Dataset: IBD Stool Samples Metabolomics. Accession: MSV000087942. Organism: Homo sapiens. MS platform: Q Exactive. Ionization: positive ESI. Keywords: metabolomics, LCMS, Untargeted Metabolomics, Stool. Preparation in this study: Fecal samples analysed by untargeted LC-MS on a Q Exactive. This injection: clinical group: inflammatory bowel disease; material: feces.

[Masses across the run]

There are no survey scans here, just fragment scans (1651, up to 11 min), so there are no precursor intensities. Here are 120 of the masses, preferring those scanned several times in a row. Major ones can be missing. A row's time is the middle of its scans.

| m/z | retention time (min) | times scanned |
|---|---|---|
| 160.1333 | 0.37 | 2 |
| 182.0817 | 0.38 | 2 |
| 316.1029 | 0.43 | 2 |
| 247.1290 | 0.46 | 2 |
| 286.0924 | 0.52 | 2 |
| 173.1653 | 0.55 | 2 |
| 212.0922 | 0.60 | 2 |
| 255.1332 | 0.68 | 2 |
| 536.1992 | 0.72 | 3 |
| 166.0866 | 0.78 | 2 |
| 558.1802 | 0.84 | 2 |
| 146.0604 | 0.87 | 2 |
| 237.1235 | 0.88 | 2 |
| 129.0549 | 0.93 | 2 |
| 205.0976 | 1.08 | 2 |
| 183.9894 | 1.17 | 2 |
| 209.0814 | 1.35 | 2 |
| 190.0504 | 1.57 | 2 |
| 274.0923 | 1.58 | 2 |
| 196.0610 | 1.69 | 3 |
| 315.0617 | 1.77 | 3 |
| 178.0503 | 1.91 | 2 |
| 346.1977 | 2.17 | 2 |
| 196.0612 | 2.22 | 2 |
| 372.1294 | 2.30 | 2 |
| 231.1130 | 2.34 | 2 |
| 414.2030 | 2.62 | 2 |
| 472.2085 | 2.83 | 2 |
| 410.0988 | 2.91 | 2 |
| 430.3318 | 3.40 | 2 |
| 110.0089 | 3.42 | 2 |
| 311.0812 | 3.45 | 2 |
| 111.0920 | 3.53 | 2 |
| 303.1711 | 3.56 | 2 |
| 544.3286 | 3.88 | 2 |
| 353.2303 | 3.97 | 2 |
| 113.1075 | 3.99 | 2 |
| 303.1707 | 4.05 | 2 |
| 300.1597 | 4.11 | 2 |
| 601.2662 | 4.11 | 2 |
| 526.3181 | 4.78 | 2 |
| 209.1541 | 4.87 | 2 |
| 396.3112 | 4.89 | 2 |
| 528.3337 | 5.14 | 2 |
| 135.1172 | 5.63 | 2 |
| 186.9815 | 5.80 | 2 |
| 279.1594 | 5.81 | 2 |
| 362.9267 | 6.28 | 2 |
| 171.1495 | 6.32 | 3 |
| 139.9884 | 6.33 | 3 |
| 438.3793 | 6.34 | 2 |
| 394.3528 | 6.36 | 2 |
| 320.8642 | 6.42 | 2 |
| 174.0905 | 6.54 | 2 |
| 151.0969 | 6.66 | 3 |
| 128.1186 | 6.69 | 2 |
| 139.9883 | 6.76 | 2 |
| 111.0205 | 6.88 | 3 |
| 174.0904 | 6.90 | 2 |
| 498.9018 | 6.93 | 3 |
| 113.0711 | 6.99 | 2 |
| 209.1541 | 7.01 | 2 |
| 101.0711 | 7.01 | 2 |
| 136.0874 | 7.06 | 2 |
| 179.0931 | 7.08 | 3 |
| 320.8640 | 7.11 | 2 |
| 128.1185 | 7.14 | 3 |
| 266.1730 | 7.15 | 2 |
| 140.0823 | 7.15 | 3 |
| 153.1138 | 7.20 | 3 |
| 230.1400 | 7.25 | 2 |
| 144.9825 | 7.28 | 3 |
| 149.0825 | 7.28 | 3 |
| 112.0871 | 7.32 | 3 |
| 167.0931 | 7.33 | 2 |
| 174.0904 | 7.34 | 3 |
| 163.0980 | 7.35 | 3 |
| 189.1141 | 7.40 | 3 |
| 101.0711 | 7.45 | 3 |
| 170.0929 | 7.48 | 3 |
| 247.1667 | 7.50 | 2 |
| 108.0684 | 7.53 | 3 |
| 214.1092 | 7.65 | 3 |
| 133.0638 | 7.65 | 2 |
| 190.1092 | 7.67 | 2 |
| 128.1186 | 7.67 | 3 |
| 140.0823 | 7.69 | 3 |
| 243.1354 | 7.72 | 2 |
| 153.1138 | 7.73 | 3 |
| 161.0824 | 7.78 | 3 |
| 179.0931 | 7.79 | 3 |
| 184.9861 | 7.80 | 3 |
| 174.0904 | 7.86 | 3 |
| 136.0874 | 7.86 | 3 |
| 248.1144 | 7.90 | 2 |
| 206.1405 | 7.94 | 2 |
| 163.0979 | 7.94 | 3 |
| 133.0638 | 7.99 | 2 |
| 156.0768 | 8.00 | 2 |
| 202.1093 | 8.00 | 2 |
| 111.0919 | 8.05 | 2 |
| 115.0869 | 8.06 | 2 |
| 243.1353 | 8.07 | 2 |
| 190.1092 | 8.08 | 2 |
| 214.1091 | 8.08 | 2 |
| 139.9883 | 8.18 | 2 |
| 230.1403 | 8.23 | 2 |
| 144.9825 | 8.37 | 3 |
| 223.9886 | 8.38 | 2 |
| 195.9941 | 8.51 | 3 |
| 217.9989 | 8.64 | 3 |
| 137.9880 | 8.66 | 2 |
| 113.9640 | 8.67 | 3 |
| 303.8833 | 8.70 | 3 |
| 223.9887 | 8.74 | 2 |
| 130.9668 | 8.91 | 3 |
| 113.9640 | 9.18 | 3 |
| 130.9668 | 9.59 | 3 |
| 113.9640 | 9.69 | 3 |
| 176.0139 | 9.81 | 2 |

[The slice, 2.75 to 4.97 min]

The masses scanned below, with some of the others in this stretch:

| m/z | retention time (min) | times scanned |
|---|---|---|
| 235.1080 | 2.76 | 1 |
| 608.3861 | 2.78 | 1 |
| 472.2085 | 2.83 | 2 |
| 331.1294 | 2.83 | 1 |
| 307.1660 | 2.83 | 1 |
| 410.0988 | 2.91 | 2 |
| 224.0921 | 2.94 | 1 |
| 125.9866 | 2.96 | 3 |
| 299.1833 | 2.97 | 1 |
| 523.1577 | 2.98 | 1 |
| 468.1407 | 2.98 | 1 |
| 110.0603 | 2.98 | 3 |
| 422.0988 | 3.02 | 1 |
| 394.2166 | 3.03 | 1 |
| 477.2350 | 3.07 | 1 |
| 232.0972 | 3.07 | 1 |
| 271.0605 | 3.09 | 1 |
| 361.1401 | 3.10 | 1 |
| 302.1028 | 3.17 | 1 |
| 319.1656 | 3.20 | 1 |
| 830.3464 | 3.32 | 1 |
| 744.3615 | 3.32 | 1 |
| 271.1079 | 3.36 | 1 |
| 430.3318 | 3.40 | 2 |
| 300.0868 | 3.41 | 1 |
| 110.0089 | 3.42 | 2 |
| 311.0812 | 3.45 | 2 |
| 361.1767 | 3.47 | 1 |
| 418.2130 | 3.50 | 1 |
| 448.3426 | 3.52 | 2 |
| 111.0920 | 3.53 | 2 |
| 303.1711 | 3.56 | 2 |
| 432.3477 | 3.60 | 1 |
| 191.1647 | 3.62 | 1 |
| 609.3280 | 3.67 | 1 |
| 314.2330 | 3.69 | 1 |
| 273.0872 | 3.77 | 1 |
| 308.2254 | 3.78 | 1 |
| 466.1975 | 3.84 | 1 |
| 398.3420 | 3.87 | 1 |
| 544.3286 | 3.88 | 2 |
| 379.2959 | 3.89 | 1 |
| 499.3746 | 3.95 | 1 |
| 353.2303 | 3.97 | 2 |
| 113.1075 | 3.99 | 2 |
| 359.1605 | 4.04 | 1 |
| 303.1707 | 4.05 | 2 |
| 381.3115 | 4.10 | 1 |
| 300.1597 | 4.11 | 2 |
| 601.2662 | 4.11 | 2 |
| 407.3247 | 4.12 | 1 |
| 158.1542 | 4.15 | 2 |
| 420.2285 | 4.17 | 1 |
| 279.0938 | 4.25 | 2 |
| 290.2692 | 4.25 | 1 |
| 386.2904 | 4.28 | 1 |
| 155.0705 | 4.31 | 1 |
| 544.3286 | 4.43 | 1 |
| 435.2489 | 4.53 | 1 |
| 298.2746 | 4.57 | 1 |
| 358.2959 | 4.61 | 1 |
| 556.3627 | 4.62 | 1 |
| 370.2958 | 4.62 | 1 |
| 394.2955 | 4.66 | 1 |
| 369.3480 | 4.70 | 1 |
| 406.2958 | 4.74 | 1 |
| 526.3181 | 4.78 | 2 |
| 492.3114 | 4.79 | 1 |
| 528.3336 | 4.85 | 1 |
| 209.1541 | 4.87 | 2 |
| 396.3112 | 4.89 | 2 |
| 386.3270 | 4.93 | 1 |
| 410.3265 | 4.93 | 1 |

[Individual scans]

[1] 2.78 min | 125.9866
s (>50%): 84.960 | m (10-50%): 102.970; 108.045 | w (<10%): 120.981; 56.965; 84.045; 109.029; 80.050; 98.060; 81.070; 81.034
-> Reads as calcium adduct ion (CaC3H4NO2+).

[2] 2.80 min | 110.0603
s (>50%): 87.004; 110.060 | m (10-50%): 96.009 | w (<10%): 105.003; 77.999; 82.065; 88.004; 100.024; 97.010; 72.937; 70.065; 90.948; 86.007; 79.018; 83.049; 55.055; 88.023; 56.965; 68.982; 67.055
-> Tentative composition C6H8NO+. May be an in-source fragment. Some main peaks are unassigned, so the spectrum may be mixed.

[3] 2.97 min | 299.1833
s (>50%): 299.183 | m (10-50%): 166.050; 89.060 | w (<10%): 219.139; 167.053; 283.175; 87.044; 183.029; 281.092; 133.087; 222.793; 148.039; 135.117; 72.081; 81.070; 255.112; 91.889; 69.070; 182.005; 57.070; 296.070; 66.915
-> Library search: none. Formula: undetermined. Fragments with one fitting formula: 135.117 C10H15+, 133.087 C6H13O3+, 89.060 C4H9O2+, 87.044 C4H7O2+, 81.070 C6H9+, 72.081 C4H10N+, 69.070 C5H9+, 57.070 C4H9+.

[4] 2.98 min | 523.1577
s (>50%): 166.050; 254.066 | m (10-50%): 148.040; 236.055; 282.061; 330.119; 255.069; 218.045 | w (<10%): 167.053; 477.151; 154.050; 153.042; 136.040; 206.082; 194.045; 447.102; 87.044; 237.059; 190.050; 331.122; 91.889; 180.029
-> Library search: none. Formula: undetermined. Fragments with one fitting formula: 154.050 C7H8NO3+.

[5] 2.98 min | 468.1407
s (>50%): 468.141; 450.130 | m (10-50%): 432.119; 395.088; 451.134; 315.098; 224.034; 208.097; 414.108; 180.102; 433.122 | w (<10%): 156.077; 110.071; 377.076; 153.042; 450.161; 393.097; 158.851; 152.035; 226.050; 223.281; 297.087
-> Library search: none. Formula candidates: C23H22N3O8+ 0.89. Top candidate: [M+H]+ of C23H21N3O8. Under C23H22N3O8+: fragments: 450.130 C23H20N3O7+, 432.119 C23H18N3O6+, 414.108 C23H16N3O5+, 395.088 C20H15N2O7+, 393.097 C22H17O7+, 315.098 C16H15N2O5+, 297.087 C16H13N2O4+, 226.050 C13H8NO3+, 208.097 C11H14NO3+, 180.102 C10H14NO2+, 156.077 C6H10N3O2+, 152.035 C7H6NO3+, 110.071 C5H8N3+. Neutral losses: H2O to 450.130, 2 H2O to 432.119, 3 H2O to 414.108.

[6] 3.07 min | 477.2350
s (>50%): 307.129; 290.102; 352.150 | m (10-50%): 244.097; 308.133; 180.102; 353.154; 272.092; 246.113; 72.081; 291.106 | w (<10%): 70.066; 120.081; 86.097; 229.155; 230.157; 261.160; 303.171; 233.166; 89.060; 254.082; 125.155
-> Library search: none. Formula candidates: C23H33N4O7+ 0.13. Fragments with one fitting formula: 120.081 C8H10N+, 86.097 C5H12N+, 72.081 C4H10N+, 70.066 C4H8N+.

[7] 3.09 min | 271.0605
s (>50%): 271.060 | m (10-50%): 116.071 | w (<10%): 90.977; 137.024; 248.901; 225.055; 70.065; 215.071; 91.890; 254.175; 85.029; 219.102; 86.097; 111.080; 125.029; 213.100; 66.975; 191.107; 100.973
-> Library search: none. Formula: undetermined. Neutral losses: CH2O2 to 225.055. Fragments with one fitting formula: 116.071 C5H10NO2+, 86.097 C5H12N+, 85.029 C4H5O2+, 70.065 C4H8N+.

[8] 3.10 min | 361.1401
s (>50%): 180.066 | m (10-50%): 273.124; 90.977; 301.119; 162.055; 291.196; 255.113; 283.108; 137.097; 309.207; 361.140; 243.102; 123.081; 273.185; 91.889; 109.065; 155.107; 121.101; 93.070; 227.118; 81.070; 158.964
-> C18H21N2O6+; most likely C18H20N2O6 as [M+H]+. No structure assigned. A better scan would help confirm this.
Candidates for C18H20N2O6 [M+H]+, with the chance of each:
CC1=C(CCC(=O)O)C(=Cc2[nH]c(C=O)c(C)c2CCC(=O)O)NC1=O (in silico): 0.07
Cc1c(-c2[nH]c(C=O)c(CCC(=O)O)c2C)[nH]c(C=O)c1CCC(=O)O (in silico): 0.03
Cc1c(C=O)[nH]c(-c2[nH]c(C=O)c(C)c2CCC(=O)O)c1CCC(=O)O (in silico): 0.03
other: 0.87
Peaks:
81.070 C6H9+
93.070 C7H9+
109.065 C7H9O+
121.101 C9H13+
123.081 C8H11O+
137.097 C9H13O+
155.107 C9H15O2+
162.055 C9H8NO2+ (C9H13NO4 lost)
180.066 C9H10NO3+ (C9H11NO3 lost)
227.118 C14H15N2O+ (C4H6O5 lost)
243.102 C15H15O3+ (C3H6N2O3 lost)
255.113 C15H15N2O2+ (C3H6O4 lost)
273.124 C15H17N2O3+ (C3H4O3 lost)
283.108 C16H15N2O3+ (C2H6O3 lost)
301.119 C16H17N2O4+ (C2H4O2 lost)
361.140 precursor

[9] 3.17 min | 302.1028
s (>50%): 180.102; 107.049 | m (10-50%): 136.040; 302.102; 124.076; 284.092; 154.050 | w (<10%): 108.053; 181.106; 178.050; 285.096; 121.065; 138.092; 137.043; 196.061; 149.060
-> C16H16NO5+; most likely C16H15NO5 as [M+H]+. No structure assigned. Class: Benzene and substituted derivatives.
Peaks:
107.049 C7H7O+ (C9H9NO4 lost)
124.076 C7H10NO+ (C9H6O4 lost)
136.040 C7H6NO2+ (C9H10O3 lost)
154.050 C7H8NO3+ (C9H8O2 lost)
284.092 C16H14NO4+ (H2O lost)
302.102 precursor

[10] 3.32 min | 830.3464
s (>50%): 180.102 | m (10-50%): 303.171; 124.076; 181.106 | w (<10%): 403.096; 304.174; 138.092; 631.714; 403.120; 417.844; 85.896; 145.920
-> C40H56N5O10S2+; most likely C20H26N2O5S as [2M+NH4]+. No structure assigned. This ion alone may not settle the call.
Peaks:
124.076 C7H10NO+
138.092 C8H12NO+
180.102 C10H14NO2+
303.171 C17H23N2O3+

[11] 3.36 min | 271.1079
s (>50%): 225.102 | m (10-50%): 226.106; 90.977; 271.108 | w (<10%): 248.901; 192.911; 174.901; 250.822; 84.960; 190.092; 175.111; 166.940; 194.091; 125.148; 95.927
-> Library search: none. Formula candidates: C15H15N2O3+ 0.33. Neutral losses: CH2O2 to 225.102.

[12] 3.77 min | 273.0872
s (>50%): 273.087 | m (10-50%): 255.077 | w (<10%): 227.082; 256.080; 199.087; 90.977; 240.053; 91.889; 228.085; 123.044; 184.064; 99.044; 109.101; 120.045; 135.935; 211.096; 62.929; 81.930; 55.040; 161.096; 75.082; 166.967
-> C14H13N2O4+; most likely C14H12N2O4 as [M+H]+. No structure assigned.
Peaks:
123.044 C7H7O2+ (C7H6N2O2 lost)
199.087 C12H11N2O+ (C2H2O3 lost)
227.082 C13H11N2O2+ (CH2O2 lost)
240.053 C13H8N2O3+•
255.077 C14H11N2O3+ (H2O lost)
273.087 precursor

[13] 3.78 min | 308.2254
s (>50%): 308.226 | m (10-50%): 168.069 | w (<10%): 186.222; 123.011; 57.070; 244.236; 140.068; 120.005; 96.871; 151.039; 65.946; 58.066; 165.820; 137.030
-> C15H34NO3S+; most likely C15H33NO3S as [M+H]+. No structure assigned. Class: Organic sulfonic acids and derivatives.
Candidates for C15H33NO3S [M+H]+, with the chance of each:
decyl-dimethyl-(3-sulfopropyl)azanium, CCCCCCCCCC[N+](C)(C)CCCS(=O)(=O)[O-]: 0.48
other: 0.52
Peaks:
57.070 C4H9+
58.066 C3H8N+
123.011 C3H7O3S+ (C12H27N lost)
168.069 C5H14NO3S+ (C10H20 lost)
186.222 C12H28N+ (C3H6O3S lost)
308.226 precursor

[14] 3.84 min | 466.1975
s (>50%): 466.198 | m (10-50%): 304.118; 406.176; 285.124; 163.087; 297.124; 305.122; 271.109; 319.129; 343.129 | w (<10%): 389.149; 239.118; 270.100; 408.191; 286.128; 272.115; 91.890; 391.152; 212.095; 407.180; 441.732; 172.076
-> C25H28N3O6+; most likely C25H27N3O6 as [M+H]+. No structure assigned. A better scan would help confirm this.
Peaks:
163.087 C9H11N2O+
172.076 C11H10NO+
212.095 C13H12N2O+•
239.118 C15H15N2O+
270.100 C15H14N2O3+•
271.109 C15H15N2O3+ (C10H13NO3 lost)
272.115 C15H16N2O3+•
285.124 C16H17N2O3+ (C9H11NO3 lost)
297.124 C17H17N2O3+ (C8H11NO3 lost)
304.118 C16H18NO5+ (C9H10N2O lost)
319.129 C16H19N2O5+ (C9H9NO lost)
343.129 C18H19N2O5+ (C7H9NO lost)
389.149 C23H21N2O4+ (C2H7NO2 lost)
391.152 C22H21N3O4+•
406.176 C23H24N3O4+ (C2H4O2 lost)
466.198 precursor

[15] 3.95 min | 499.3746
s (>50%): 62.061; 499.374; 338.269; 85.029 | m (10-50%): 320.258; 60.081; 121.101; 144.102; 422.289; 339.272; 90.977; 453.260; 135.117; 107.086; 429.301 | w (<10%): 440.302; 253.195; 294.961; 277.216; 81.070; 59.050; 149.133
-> C27H51N2O6+; most likely C27H50N2O6 as [M+H]+. No structure assigned. Class: Fatty Acyls.
Peaks:
59.050 C3H7O+
60.081 C3H10N+
62.061 C2H8NO+
81.070 C6H9+
85.029 C4H5O2+
107.086 C8H11+
121.101 C9H13+
135.117 C10H15+
144.102 C7H14NO2+
149.133 C11H17+
253.195 C19H25+
277.216 C18H29O2+
320.258 C20H34NO2+ (C7H17NO4 lost)
338.269 C20H36NO3+ (C7H15NO3 lost)
440.302 C24H42NO6+ (C3H9N lost)
499.374 precursor

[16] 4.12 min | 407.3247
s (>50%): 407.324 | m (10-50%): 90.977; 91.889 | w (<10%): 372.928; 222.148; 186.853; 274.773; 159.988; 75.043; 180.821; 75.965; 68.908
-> The ion is C22H44N2NaO3+. This ion alone may not settle the call.

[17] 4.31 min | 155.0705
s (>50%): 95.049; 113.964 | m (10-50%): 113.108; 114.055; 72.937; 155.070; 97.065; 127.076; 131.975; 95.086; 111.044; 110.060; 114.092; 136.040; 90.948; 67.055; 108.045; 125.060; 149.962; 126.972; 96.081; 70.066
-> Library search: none. Formula: undetermined. Neutral losses: CO to 127.076, CH2O to 125.060, C2H4O2 to 95.049. Fragments with one fitting formula: 127.076 C7H11O2+, 125.060 C7H9O2+, 114.055 C5H8NO2+, 111.044 C6H7O2+, 110.060 C6H8NO+, 108.045 C6H6NO+, 97.065 C6H9O+, 95.086 C7H11+, 95.049 C6H7O+, 67.055 C5H7+.

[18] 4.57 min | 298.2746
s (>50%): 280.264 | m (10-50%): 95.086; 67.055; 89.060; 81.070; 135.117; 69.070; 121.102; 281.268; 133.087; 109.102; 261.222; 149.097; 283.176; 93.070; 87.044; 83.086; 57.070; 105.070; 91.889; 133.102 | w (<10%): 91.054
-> C18H36NO2+; most likely C18H35NO2 as [M+H]+. No structure assigned.
Peaks:
57.070 C4H9+
67.055 C5H7+
69.070 C5H9+
81.070 C6H9+
83.086 C6H11+
87.044 C4H7O2+
91.054 C7H7+
93.070 C7H9+
95.086 C7H11+
105.070 C8H9+
109.102 C8H13+ (C10H23NO2 lost)
121.102 C9H13+
133.102 C10H13+
135.117 C10H15+
149.097 C10H13O+
280.264 C18H34NO+ (H2O lost)

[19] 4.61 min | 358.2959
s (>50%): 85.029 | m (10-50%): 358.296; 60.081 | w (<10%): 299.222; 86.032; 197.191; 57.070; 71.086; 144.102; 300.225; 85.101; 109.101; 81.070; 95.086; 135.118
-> acylcarnitine; CAR 13:0; C20H39NO4; [M+H]+. Branching and the place of the chain on the backbone are not determined.
Peaks:
60.081 C3H10N+
85.029 C4H5O2+
299.222 C17H31O4+ (C3H9N lost)
358.296 precursor

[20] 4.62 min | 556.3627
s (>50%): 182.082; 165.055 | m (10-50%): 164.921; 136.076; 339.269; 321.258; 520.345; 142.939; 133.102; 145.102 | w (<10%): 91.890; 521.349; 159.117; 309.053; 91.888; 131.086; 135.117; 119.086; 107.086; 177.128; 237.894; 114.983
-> [M+H]+ of C33H49NO6; probably Tyr-DCA, CC(CCC(=O)NC(Cc1ccc(O)cc1)C(=O)O)C1CCC2C3CCC4CC(O)CCC4(C)C3CC(O)C12C or a near isomer. Class: Steroids and steroid derivatives.
Candidates for C33H49NO6 [M+H]+, with the chance of each:
Tyr-DCA, CC(CCC(=O)NC(Cc1ccc(O)cc1)C(=O)O)C1CCC2C3CCC4CC(O)CCC4(C)C3CC(O)C12C: 0.20
other: 0.80
Peaks:
107.086 C8H11+
119.086 C9H11+
131.086 C10H11+
133.102 C10H13+
135.117 C10H15+
136.076 C8H10NO+
145.102 C11H13+
159.117 C12H15+
165.055 C9H9O3+
177.128 C12H17O+
182.082 C9H12NO3+
321.258 C24H33+
339.269 C24H35O+

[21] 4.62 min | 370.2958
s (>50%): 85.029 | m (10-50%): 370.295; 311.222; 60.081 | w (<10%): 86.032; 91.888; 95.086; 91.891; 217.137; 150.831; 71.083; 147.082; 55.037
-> Lipid: CAR 14:1 (C21H39NO4, [M+H]+). The chain is known only by its carbons and double bonds.
Peaks:
60.081 C3H10N+
85.029 C4H5O2+
311.222 C18H31O4+ (C3H9N lost)
370.295 precursor

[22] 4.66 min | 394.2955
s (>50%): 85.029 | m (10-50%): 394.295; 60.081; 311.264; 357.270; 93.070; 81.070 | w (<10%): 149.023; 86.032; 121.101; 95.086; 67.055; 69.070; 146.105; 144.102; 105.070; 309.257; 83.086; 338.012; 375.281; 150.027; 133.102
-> The ion is C23H40NO4+. Class: Fatty Acyls.
Peaks:
60.081 C3H10N+
67.055 C5H7+
69.070 C5H9+
81.070 C6H9+
83.086 C6H11+
85.029 C4H5O2+
93.070 C7H9+
95.086 C7H11+
105.070 C8H9+
121.101 C9H13+
133.102 C10H13+
144.102 C7H14NO2+
149.023 C8H5O3+
394.295 precursor

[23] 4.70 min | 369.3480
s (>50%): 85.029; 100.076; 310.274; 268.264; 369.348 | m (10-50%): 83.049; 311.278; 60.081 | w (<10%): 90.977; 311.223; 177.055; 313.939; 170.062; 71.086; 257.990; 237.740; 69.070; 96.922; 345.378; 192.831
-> The ion is C22H45N2O2+.
Peaks:
60.081 C3H10N+
69.070 C5H9+
71.086 C5H11+
83.049 C5H7O+
85.029 C4H5O2+
100.076 C5H10NO+
268.264 C17H34NO+ (C5H11NO lost)
310.274 C19H36NO2+ (C3H9N lost)
369.348 precursor

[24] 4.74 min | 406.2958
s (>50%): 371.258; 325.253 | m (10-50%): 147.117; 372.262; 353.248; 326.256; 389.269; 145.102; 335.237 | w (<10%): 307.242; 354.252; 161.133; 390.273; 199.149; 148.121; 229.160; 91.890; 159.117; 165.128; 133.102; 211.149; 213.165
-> The ion is C24H40NO4+. Class: Steroids and steroid derivatives.
Peaks:
145.102 C11H13+
147.117 C11H15+
161.133 C12H17+
199.149 C15H19+
307.242 C23H31+
325.253 C23H33O+
335.237 C24H31O+
353.248 C24H33O2+ (2 H2O + NH3 lost)
371.258 C24H35O3+ (H2O + NH3 lost)
389.269 C24H37O4+ (NH3 lost)

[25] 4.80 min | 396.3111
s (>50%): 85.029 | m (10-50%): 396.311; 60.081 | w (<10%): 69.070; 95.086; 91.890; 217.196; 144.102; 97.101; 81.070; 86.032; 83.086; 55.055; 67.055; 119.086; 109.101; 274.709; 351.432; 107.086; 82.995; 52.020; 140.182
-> The ion is C23H42NO4+. Class: Fatty Acyls.
Peaks:
60.081 C3H10N+
69.070 C5H9+
85.029 C4H5O2+
95.086 C7H11+
396.311 precursor

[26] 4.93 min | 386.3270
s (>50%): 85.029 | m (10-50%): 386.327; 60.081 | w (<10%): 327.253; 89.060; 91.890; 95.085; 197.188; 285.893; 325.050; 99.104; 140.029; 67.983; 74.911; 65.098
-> acylcarnitine; CAR 15:0; C22H43NO4; [M+H]+.
Peaks:
60.081 C3H10N+
85.029 C4H5O2+
95.085 C7H11+
327.253 C19H35O4+ (C3H9N lost)
386.327 precursor

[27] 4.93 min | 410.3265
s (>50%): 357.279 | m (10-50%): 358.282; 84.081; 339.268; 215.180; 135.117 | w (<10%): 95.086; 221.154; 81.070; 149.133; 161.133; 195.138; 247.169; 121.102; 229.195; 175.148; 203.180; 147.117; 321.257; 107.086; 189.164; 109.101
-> The ion is C24H44NO4+. Class: Steroids and steroid derivatives.
Peaks:
81.070 C6H9+
95.086 C7H11+
107.086 C8H11+
109.101 C8H13+
121.102 C9H13+
135.117 C10H15+
147.117 C11H15+
149.133 C11H17+
161.133 C12H17+
175.148 C13H19+
189.164 C14H21+
195.138 C12H19O2+
203.180 C15H23+
215.180 C16H23+
221.154 C14H21O2+ (C10H23NO2 lost)
321.257 C24H33+
339.268 C24H35O+
357.279 C24H37O2+ (2 H2O + NH3 lost)

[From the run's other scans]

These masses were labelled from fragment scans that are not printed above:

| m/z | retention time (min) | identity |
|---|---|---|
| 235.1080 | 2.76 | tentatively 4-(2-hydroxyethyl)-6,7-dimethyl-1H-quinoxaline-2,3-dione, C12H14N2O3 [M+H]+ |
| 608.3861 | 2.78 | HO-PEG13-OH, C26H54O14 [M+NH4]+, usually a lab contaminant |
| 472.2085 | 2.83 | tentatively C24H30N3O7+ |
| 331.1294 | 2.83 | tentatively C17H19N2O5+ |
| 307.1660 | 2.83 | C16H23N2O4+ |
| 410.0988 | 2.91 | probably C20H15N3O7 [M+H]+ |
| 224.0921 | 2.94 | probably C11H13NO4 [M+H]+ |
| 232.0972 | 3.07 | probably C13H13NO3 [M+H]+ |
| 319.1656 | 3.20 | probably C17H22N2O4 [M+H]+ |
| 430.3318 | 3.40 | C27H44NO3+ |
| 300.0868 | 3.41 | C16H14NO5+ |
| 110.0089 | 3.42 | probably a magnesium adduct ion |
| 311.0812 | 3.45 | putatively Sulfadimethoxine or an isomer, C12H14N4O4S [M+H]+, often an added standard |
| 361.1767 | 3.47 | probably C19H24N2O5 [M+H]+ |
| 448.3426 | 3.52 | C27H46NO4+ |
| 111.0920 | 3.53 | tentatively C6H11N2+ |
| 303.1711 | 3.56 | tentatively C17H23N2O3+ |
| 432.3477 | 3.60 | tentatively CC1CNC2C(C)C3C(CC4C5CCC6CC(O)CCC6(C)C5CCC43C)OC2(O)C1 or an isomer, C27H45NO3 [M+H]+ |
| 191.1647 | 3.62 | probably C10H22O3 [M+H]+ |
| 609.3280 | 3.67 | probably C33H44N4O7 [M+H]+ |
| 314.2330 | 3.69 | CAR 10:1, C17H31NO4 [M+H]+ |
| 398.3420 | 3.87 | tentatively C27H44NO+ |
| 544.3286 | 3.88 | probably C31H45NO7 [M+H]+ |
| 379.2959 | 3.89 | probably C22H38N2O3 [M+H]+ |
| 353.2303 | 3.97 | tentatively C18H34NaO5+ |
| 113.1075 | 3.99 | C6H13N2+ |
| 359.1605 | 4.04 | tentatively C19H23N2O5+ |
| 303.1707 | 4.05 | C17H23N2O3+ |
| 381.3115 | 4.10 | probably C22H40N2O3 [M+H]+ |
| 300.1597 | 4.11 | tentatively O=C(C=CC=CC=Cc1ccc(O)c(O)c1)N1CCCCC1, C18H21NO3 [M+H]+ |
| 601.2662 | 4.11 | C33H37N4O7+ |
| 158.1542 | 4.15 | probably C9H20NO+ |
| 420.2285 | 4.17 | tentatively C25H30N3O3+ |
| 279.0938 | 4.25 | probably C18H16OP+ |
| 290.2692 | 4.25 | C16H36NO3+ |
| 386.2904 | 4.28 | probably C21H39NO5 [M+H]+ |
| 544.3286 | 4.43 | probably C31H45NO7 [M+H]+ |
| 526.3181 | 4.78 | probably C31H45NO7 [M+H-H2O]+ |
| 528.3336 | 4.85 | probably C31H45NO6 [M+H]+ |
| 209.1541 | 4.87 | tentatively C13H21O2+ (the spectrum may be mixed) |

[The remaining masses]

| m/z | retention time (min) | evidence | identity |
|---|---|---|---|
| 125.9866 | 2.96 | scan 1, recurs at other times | probably a calcium adduct ion (perhaps background, or a peak's tail) |
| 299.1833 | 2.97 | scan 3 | not assigned |
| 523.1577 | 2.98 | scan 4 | not assigned |
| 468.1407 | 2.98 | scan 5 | not assigned |
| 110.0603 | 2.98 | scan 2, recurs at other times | tentatively C6H8NO+ (the spectrum may be mixed) (perhaps background, or a peak's tail) |
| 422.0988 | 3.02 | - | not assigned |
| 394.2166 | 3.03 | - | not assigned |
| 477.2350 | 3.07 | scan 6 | not assigned |
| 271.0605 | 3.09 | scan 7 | not assigned |
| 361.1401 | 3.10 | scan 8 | probably C18H20N2O6 [M+H]+ |
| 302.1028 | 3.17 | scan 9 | probably C16H15NO5 [M+H]+ |
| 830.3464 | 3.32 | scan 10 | probably C20H26N2O5S [2M+NH4]+ |
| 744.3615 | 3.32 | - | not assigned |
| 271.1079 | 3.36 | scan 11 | not assigned |
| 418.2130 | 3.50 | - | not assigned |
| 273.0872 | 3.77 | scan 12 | probably C14H12N2O4 [M+H]+ |
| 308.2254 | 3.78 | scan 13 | probably C15H33NO3S [M+H]+ |
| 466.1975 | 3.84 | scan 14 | probably C25H27N3O6 [M+H]+ |
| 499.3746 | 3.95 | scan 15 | probably C27H50N2O6 [M+H]+ |
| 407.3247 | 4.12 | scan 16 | probably C22H44N2NaO3+ |
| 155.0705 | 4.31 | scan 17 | not assigned |
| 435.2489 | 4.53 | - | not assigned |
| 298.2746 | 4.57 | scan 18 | probably C18H35NO2 [M+H]+ |
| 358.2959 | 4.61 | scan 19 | CAR 13:0, C20H39NO4 [M+H]+ |
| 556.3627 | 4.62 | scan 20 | likely Tyr-DCA or an isomer, C33H49NO6 [M+H]+ |
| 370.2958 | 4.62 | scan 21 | CAR 14:1, C21H39NO4 [M+H]+ |
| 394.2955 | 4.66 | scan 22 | C23H40NO4+ |
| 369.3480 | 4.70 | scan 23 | C22H45N2O2+ |
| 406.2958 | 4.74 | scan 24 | C24H40NO4+ |
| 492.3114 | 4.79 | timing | probably [M+H-2H2O]+ of the molecule that gives 528.3336 (C31H45NO6) |
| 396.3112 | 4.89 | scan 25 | C23H42NO4+ |
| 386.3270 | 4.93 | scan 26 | CAR 15:0, C22H43NO4 [M+H]+ |
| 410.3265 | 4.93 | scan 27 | C24H44NO4+ |

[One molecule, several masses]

- At 4.85 min, 2 masses probably come from one molecule, C31H45NO6: 528.3336 [M+H]+ and 492.3114 [M+H-2H2O]+.